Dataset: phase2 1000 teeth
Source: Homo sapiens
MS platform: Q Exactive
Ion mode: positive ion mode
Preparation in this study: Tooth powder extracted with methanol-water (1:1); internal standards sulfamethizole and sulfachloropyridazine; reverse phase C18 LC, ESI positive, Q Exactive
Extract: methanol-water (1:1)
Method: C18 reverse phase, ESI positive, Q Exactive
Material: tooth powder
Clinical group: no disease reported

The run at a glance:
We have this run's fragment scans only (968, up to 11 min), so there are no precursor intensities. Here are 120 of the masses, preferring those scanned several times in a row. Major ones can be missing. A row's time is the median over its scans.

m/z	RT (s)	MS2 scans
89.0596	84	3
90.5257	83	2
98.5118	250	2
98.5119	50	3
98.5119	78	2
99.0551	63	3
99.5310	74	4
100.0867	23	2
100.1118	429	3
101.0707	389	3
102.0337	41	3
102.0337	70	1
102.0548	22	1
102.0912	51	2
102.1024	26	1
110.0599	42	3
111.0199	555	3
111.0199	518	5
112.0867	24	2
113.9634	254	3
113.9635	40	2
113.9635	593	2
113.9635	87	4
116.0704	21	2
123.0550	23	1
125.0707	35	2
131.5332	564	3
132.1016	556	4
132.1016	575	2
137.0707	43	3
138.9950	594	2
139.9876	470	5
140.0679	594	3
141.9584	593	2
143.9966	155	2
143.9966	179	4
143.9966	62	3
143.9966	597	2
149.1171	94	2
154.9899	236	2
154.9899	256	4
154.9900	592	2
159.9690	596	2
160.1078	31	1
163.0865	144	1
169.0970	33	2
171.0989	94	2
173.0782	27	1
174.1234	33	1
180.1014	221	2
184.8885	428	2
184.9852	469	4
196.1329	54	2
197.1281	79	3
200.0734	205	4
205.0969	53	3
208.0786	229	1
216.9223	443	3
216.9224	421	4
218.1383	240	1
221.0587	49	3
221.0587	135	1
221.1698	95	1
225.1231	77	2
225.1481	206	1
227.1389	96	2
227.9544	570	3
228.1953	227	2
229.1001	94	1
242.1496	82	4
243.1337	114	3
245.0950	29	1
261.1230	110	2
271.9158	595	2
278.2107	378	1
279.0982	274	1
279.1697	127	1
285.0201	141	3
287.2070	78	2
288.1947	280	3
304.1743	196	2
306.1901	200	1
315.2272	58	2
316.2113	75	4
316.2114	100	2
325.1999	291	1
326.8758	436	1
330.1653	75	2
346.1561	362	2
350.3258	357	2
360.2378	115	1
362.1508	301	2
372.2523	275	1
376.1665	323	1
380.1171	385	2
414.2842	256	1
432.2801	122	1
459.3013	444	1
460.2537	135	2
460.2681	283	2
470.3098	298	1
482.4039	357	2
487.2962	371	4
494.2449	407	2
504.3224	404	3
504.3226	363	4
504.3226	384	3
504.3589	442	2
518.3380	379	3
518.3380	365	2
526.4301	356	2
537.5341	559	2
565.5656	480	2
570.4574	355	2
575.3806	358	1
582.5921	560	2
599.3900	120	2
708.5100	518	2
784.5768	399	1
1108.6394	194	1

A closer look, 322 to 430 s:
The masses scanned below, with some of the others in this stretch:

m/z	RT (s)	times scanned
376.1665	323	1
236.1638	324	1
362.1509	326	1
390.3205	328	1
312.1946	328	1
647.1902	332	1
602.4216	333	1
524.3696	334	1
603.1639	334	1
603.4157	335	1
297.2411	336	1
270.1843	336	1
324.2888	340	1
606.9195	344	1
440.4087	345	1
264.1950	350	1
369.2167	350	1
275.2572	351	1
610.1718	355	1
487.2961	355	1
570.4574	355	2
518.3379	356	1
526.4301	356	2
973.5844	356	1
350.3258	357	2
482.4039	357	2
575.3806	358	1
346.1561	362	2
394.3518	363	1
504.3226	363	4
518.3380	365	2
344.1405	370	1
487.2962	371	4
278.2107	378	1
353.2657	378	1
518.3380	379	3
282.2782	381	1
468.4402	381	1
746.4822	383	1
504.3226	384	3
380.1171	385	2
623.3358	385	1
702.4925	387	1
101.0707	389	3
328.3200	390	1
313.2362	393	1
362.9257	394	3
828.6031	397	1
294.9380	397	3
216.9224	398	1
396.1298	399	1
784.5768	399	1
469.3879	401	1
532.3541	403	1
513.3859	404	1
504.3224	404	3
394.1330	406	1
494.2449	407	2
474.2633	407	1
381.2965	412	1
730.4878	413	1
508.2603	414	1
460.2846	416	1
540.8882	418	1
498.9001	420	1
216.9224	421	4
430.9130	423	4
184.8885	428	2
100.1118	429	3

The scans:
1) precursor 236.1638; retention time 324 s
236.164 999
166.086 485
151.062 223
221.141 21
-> [M+H]+ of C14H21NO2; best candidate, uncertain: Padimate A, CCCCCOC(=O)c1ccc(N(C)C)cc1. Likely class: Benzene and substituted derivatives.
Peak assignments:
- 236.164 C14H22NO2+ (precursor)
- 166.086 C9H12NO2+
- 151.062 C8H9NO2+•
Possible structures for C14H21NO2 [M+H]+ (probability):
- 78% Padimate A, CCCCCOC(=O)c1ccc(N(C)C)cc1
- 4% 3-methylbutyl 3-(dimethylamino)benzoate, CC(C)CCOC(=O)c1cccc(N(C)C)c1
- 18% other

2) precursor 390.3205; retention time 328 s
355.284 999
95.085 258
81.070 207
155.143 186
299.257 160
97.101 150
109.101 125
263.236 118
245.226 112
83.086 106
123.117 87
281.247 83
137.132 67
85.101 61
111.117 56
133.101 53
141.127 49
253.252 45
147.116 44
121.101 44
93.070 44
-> Probably MG 18:1;O, C21H40O5, as [M+NH4]+.
Peak assignments:
- 355.284 C21H39O4+
- 299.257 C18H35O3+
- 281.247 C18H33O2+
- 263.236 C18H31O+
- 253.252 C17H33O+
- 245.226 C18H29+
- 155.143 C10H19O+
- 147.116 C11H15+
- 141.127 C9H17O+
- 137.132 C10H17+
- 133.101 C10H13+
- 123.117 C9H15+
- 121.101 C9H13+
- 111.117 C8H15+
- 109.101 C8H13+
- 97.101 C7H13+
- 95.085 C7H11+
- 93.070 C7H9+
- 85.101 C6H13+
- 83.086 C6H11+
- 81.070 C6H9+

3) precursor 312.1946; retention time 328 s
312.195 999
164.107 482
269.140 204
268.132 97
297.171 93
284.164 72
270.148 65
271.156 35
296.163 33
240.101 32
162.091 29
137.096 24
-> Tentatively CC1=CC(=O)C(C(C)C)=CC1=Nc1cc(C(C)C)c(O)cc1C or a related isomer (C20H25NO2, [M+H]+).
Peak assignments:
- 312.195 C20H26NO2+ (precursor)
- 297.171 C19H23NO2+•
- 296.163 C19H22NO2+
- 284.164 C18H22NO2+
- 270.148 C17H20NO2+
- 269.140 C17H19NO2+•
- 268.132 C17H18NO2+
- 240.101 C15H14NO2+
- 164.107 C10H14NO+
- 162.091 C10H12NO+
- 137.096 C9H13O+
Possible structures for C20H25NO2 [M+H]+ (probability):
- 41% CC1=CC(=O)C(C(C)C)=CC1=Nc1cc(C(C)C)c(O)cc1C
- 59% other

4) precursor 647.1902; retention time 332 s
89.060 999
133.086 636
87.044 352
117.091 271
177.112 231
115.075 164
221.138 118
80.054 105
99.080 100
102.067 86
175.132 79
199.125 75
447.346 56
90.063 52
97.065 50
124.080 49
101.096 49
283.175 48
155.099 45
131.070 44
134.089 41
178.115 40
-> Candidate ion formulas, none certain: C38H31O10+ 0.23. By mass alone: 89.060 C4H9O2+, 87.044 C4H7O2+.

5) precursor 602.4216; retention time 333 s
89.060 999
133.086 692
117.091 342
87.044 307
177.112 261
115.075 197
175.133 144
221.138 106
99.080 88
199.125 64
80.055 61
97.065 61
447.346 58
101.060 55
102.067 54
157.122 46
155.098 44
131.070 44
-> Candidate ion formulas, none certain: C32H60NO9+ 0.08. By mass alone: 89.060 C4H9O2+, 87.044 C4H7O2+.

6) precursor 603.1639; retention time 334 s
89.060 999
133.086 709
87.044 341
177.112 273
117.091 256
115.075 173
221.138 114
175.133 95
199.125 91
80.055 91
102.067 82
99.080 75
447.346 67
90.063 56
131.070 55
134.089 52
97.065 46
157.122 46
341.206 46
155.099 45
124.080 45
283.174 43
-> By mass alone: 89.060 C4H9O2+, 87.044 C4H7O2+.

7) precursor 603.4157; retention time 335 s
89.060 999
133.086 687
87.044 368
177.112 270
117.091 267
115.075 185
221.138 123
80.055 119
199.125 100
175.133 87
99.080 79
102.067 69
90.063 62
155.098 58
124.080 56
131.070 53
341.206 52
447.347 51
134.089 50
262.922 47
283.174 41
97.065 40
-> By mass alone: 89.060 C4H9O2+, 87.044 C4H7O2+.

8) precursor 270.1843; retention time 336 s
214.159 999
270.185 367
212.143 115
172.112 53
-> C18H24NO+; most likely C18H23NO as [M+H]+. No structure assigned. Likely class: Indoles and derivatives.
Peak assignments:
- 270.185 C18H24NO+ (precursor)
- 214.159 C15H20N+
- 212.143 C15H18N+
- 172.112 C12H14N+

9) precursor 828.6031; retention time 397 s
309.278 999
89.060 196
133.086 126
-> Tentatively CCCCCCCCC=CCCCCCCCC(=O)OCCOCCOCCOCCOCCOCCOCCOCCOCCOCCOCCOCCO or a related isomer (C42H82O14, [M+NH4]+).
Peak assignments:
- 309.278 C20H37O2+
- 133.086 C6H13O3+
- 89.060 C4H9O2+

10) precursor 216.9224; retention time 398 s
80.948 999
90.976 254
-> Likely salt cluster ion: C2H2O4ClNa4+.

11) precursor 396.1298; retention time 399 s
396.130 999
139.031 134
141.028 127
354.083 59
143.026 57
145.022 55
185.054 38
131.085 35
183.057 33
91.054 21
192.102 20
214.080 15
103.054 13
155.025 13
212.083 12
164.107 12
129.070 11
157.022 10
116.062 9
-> Precursor loses C3H6 to 354.083. By mass alone: 131.085 C10H11+, 129.070 C10H9+, 103.054 C8H7+, 91.054 C7H7+.

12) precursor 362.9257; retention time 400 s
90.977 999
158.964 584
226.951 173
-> Reads as salt cluster ion.

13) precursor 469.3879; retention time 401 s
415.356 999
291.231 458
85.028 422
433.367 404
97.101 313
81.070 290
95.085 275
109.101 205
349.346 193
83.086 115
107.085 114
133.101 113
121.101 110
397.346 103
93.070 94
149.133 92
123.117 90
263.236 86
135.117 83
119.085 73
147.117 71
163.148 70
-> Ion formula probably C28H53O5+.
Peak assignments:
- 433.367 C28H49O3+
- 415.356 C28H47O2+
- 397.346 C28H45O+
- 349.346 C24H45O+
- 263.236 C18H31O+
- 163.148 C12H19+
- 149.133 C11H17+
- 147.117 C11H15+
- 135.117 C10H15+
- 133.101 C10H13+
- 123.117 C9H15+
- 121.101 C9H13+
- 119.085 C9H11+
- 109.101 C8H13+
- 107.085 C8H11+
- 97.101 C7H13+
- 95.085 C7H11+
- 93.070 C7H9+
- 85.028 C4H5O2+
- 83.086 C6H11+
- 81.070 C6H9+

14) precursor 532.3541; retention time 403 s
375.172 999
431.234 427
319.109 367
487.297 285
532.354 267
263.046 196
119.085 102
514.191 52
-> Ion formula probably C31H48NO6+. The selected precursor is its M+2 isotope peak.

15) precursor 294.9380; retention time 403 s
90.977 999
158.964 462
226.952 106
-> Reads as salt cluster ion.

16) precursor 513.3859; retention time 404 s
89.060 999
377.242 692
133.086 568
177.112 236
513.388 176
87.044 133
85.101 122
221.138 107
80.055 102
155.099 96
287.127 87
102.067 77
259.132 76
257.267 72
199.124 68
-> By mass alone: 89.060 C4H9O2+, 87.044 C4H7O2+, 85.101 C6H13+.

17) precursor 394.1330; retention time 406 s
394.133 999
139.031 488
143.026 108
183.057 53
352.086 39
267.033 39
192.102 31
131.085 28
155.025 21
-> Candidate ion formulas, none certain: C21H26Cl2NO2+ 0.28. By mass alone: 131.085 C10H11+.

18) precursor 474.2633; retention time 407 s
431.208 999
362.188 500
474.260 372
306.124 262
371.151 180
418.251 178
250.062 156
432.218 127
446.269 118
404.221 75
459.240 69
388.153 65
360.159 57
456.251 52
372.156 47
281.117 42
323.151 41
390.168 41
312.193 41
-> Ion formula probably C30H36NO4+.
Peak assignments:
- 474.260 C30H36NO4+ (precursor)
- 456.251 C30H34NO3+
- 446.269 C29H36NO3+
- 432.218 C27H30NO4+
- 431.208 C27H29NO4+•
- 418.251 C28H34O3+•
- 404.221 C26H30NO3+
- 390.168 C24H24NO4+
- 388.153 C24H22NO4+
- 371.151 C24H21NO3+•
- 362.188 C24H26O3+•
- 360.159 C23H22NO3+
- 306.124 C20H18O3+•
- 281.117 C18H17O3+
- 250.062 C16H10O3+•

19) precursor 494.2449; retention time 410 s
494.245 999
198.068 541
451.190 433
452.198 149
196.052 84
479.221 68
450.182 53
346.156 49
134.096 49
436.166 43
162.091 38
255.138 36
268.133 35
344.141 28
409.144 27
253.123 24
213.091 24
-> Candidate ion formulas, none certain: C29H37NO4P+ 0.10. Precursor loses C3H6 to 452.198. By mass alone: 134.096 C9H12N+.

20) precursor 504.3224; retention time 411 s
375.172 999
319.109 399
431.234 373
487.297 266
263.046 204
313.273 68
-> [M+NH4]+ of C29H43O4P; best candidate, uncertain: CC(C)(C)c1cc2c(c(C(C)(C)C)c1)OP(=O)(O)Oc1c(cc(C(C)(C)C)cc1C(C)(C)C)C2.
Peak assignments:
- 487.297 C29H44O4P+
- 431.234 C25H36O4P+
- 375.172 C21H28O4P+
- 319.109 C17H20O4P+
- 263.046 C13H12O4P+
Possible structures for C29H43O4P [M+NH4]+ (probability):
- 63% CC(C)(C)c1cc2c(c(C(C)(C)C)c1)OP(=O)(O)Oc1c(cc(C(C)(C)C)cc1C(C)(C)C)C2
- 37% other

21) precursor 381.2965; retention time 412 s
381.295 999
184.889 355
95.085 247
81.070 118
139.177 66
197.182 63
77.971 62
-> By mass alone: 95.085 C7H11+, 81.070 C6H9+.

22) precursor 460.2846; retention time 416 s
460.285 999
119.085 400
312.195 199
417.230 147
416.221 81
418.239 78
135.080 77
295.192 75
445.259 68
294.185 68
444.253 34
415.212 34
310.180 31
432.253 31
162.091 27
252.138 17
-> Ion formula probably C30H38NO3+. This scan alone may not settle the call.
Peak assignments:
- 460.285 C30H38NO3+ (precursor)
- 445.259 C29H35NO3+•
- 444.253 C29H34NO3+
- 432.253 C28H34NO3+
- 418.239 C27H32NO3+
- 417.230 C27H31NO3+•
- 416.221 C27H30NO3+
- 312.195 C20H26NO2+
- 310.180 C20H24NO2+
- 295.192 C20H25NO+•
- 294.185 C20H24NO+
- 252.138 C17H18NO+
- 162.091 C10H12NO+
- 135.080 C9H11O+
- 119.085 C9H11+

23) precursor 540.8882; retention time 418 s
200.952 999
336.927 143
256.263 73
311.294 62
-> Reads as inorganic or metal-containing ion.

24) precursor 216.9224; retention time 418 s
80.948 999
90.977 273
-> Likely salt cluster ion: C2H2O4ClNa4+.

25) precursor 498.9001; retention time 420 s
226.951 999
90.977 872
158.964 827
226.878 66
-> Reads as salt cluster ion.

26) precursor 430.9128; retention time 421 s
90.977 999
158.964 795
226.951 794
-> Reads as salt cluster ion.

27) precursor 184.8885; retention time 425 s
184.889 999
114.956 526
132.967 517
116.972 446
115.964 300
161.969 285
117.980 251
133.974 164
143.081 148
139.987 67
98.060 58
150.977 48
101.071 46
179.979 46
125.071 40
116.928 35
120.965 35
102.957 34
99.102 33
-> Reads as inorganic or metal-containing ion.

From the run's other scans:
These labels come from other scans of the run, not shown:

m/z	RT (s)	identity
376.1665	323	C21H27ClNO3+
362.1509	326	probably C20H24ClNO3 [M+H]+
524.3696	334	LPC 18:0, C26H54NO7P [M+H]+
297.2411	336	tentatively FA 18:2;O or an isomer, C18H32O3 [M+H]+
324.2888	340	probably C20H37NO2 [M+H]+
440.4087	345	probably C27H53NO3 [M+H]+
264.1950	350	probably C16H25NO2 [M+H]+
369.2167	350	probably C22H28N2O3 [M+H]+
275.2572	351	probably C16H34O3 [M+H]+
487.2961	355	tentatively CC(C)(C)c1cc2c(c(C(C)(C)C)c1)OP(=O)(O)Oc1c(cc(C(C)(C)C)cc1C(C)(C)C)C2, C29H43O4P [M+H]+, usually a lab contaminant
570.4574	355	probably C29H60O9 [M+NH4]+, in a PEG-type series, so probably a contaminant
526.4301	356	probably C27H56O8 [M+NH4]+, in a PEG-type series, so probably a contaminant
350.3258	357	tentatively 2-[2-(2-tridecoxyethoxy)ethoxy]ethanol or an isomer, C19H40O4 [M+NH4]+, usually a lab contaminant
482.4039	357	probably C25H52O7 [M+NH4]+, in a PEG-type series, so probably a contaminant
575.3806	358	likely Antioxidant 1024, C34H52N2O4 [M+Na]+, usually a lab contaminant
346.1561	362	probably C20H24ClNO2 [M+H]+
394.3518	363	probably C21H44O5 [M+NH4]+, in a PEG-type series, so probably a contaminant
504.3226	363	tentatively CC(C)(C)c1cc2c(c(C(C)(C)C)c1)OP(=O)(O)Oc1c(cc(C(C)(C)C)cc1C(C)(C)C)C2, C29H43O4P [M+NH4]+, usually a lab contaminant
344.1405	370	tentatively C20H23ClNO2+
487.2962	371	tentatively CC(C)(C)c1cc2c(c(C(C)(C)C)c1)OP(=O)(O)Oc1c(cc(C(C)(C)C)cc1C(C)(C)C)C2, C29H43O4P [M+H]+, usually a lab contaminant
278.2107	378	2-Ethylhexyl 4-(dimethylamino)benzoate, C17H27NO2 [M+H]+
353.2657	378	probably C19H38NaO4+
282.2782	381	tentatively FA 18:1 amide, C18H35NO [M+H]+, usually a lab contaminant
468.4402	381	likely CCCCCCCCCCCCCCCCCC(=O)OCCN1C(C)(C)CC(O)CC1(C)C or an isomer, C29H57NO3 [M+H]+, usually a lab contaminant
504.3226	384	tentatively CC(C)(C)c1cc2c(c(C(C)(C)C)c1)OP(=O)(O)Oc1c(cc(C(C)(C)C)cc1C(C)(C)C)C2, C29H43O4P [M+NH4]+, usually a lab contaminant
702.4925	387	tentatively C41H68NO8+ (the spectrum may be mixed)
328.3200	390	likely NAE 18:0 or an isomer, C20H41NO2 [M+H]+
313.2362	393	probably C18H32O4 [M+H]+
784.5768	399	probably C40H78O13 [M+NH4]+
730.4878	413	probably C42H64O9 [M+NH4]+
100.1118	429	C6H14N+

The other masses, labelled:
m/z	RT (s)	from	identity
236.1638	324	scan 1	tentatively Padimate A, C14H21NO2 [M+H]+
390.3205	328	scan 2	likely MG 18:1;O, C21H40O5 [M+NH4]+
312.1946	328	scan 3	tentatively CC1=CC(=O)C(C(C)C)=CC1=Nc1cc(C(C)C)c(O)cc1C or an isomer, C20H25NO2 [M+H]+
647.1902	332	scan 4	unassigned
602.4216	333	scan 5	unassigned
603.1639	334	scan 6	unassigned
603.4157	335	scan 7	unassigned
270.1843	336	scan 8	probably C18H23NO [M+H]+
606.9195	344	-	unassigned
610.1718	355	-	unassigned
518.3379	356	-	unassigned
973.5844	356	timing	probably [2M+H]+ of the molecule that gives 487.2961 (C29H43O4P), usually a lab contaminant
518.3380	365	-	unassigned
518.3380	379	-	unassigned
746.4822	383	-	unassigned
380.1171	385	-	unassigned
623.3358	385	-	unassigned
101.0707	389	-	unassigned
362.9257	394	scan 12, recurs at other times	probably a salt cluster ion (perhaps background, or a peak's tail)
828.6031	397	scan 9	tentatively CCCCCCCCC=CCCCCCCCC(=O)OCCOCCOCCOCCOCCOCCOCCOCCOCCOCCOCCOCCO or an isomer, C42H82O14 [M+NH4]+, usually a lab contaminant
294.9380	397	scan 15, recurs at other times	probably a salt cluster ion (perhaps background, or a peak's tail)
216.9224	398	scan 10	probably a salt cluster ion
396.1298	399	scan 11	unassigned
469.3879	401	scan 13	tentatively C28H53O5+
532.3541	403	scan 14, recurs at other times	perhaps an isotope peak of C31H48NO6+ (perhaps background, or a peak's tail)
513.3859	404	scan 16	unassigned
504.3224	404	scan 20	tentatively CC(C)(C)c1cc2c(c(C(C)(C)C)c1)OP(=O)(O)Oc1c(cc(C(C)(C)C)cc1C(C)(C)C)C2, C29H43O4P [M+NH4]+, usually a lab contaminant
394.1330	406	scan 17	unassigned
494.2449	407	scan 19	unassigned
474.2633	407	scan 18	tentatively C30H36NO4+
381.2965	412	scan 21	unassigned
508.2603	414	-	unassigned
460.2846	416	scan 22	tentatively C30H38NO3+
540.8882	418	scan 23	probably an inorganic or metal-containing ion
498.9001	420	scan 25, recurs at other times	probably a salt cluster ion (perhaps background, or a peak's tail)
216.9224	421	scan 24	probably a salt cluster ion
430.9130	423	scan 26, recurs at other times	probably a salt cluster ion (perhaps background, or a peak's tail)
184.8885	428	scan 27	probably an inorganic or metal-containing ion

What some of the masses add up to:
- At 355 s, 2 masses probably come from one molecule, tentatively CC(C)(C)c1cc2c(c(C(C)(C)C)c1)OP(=O)(O)Oc1c(cc(C(C)(C)C)cc1C(C)(C)C)C2 (C29H43O4P), usually a lab contaminant: 487.2961 [M+H]+ and 973.5844 [2M+H]+.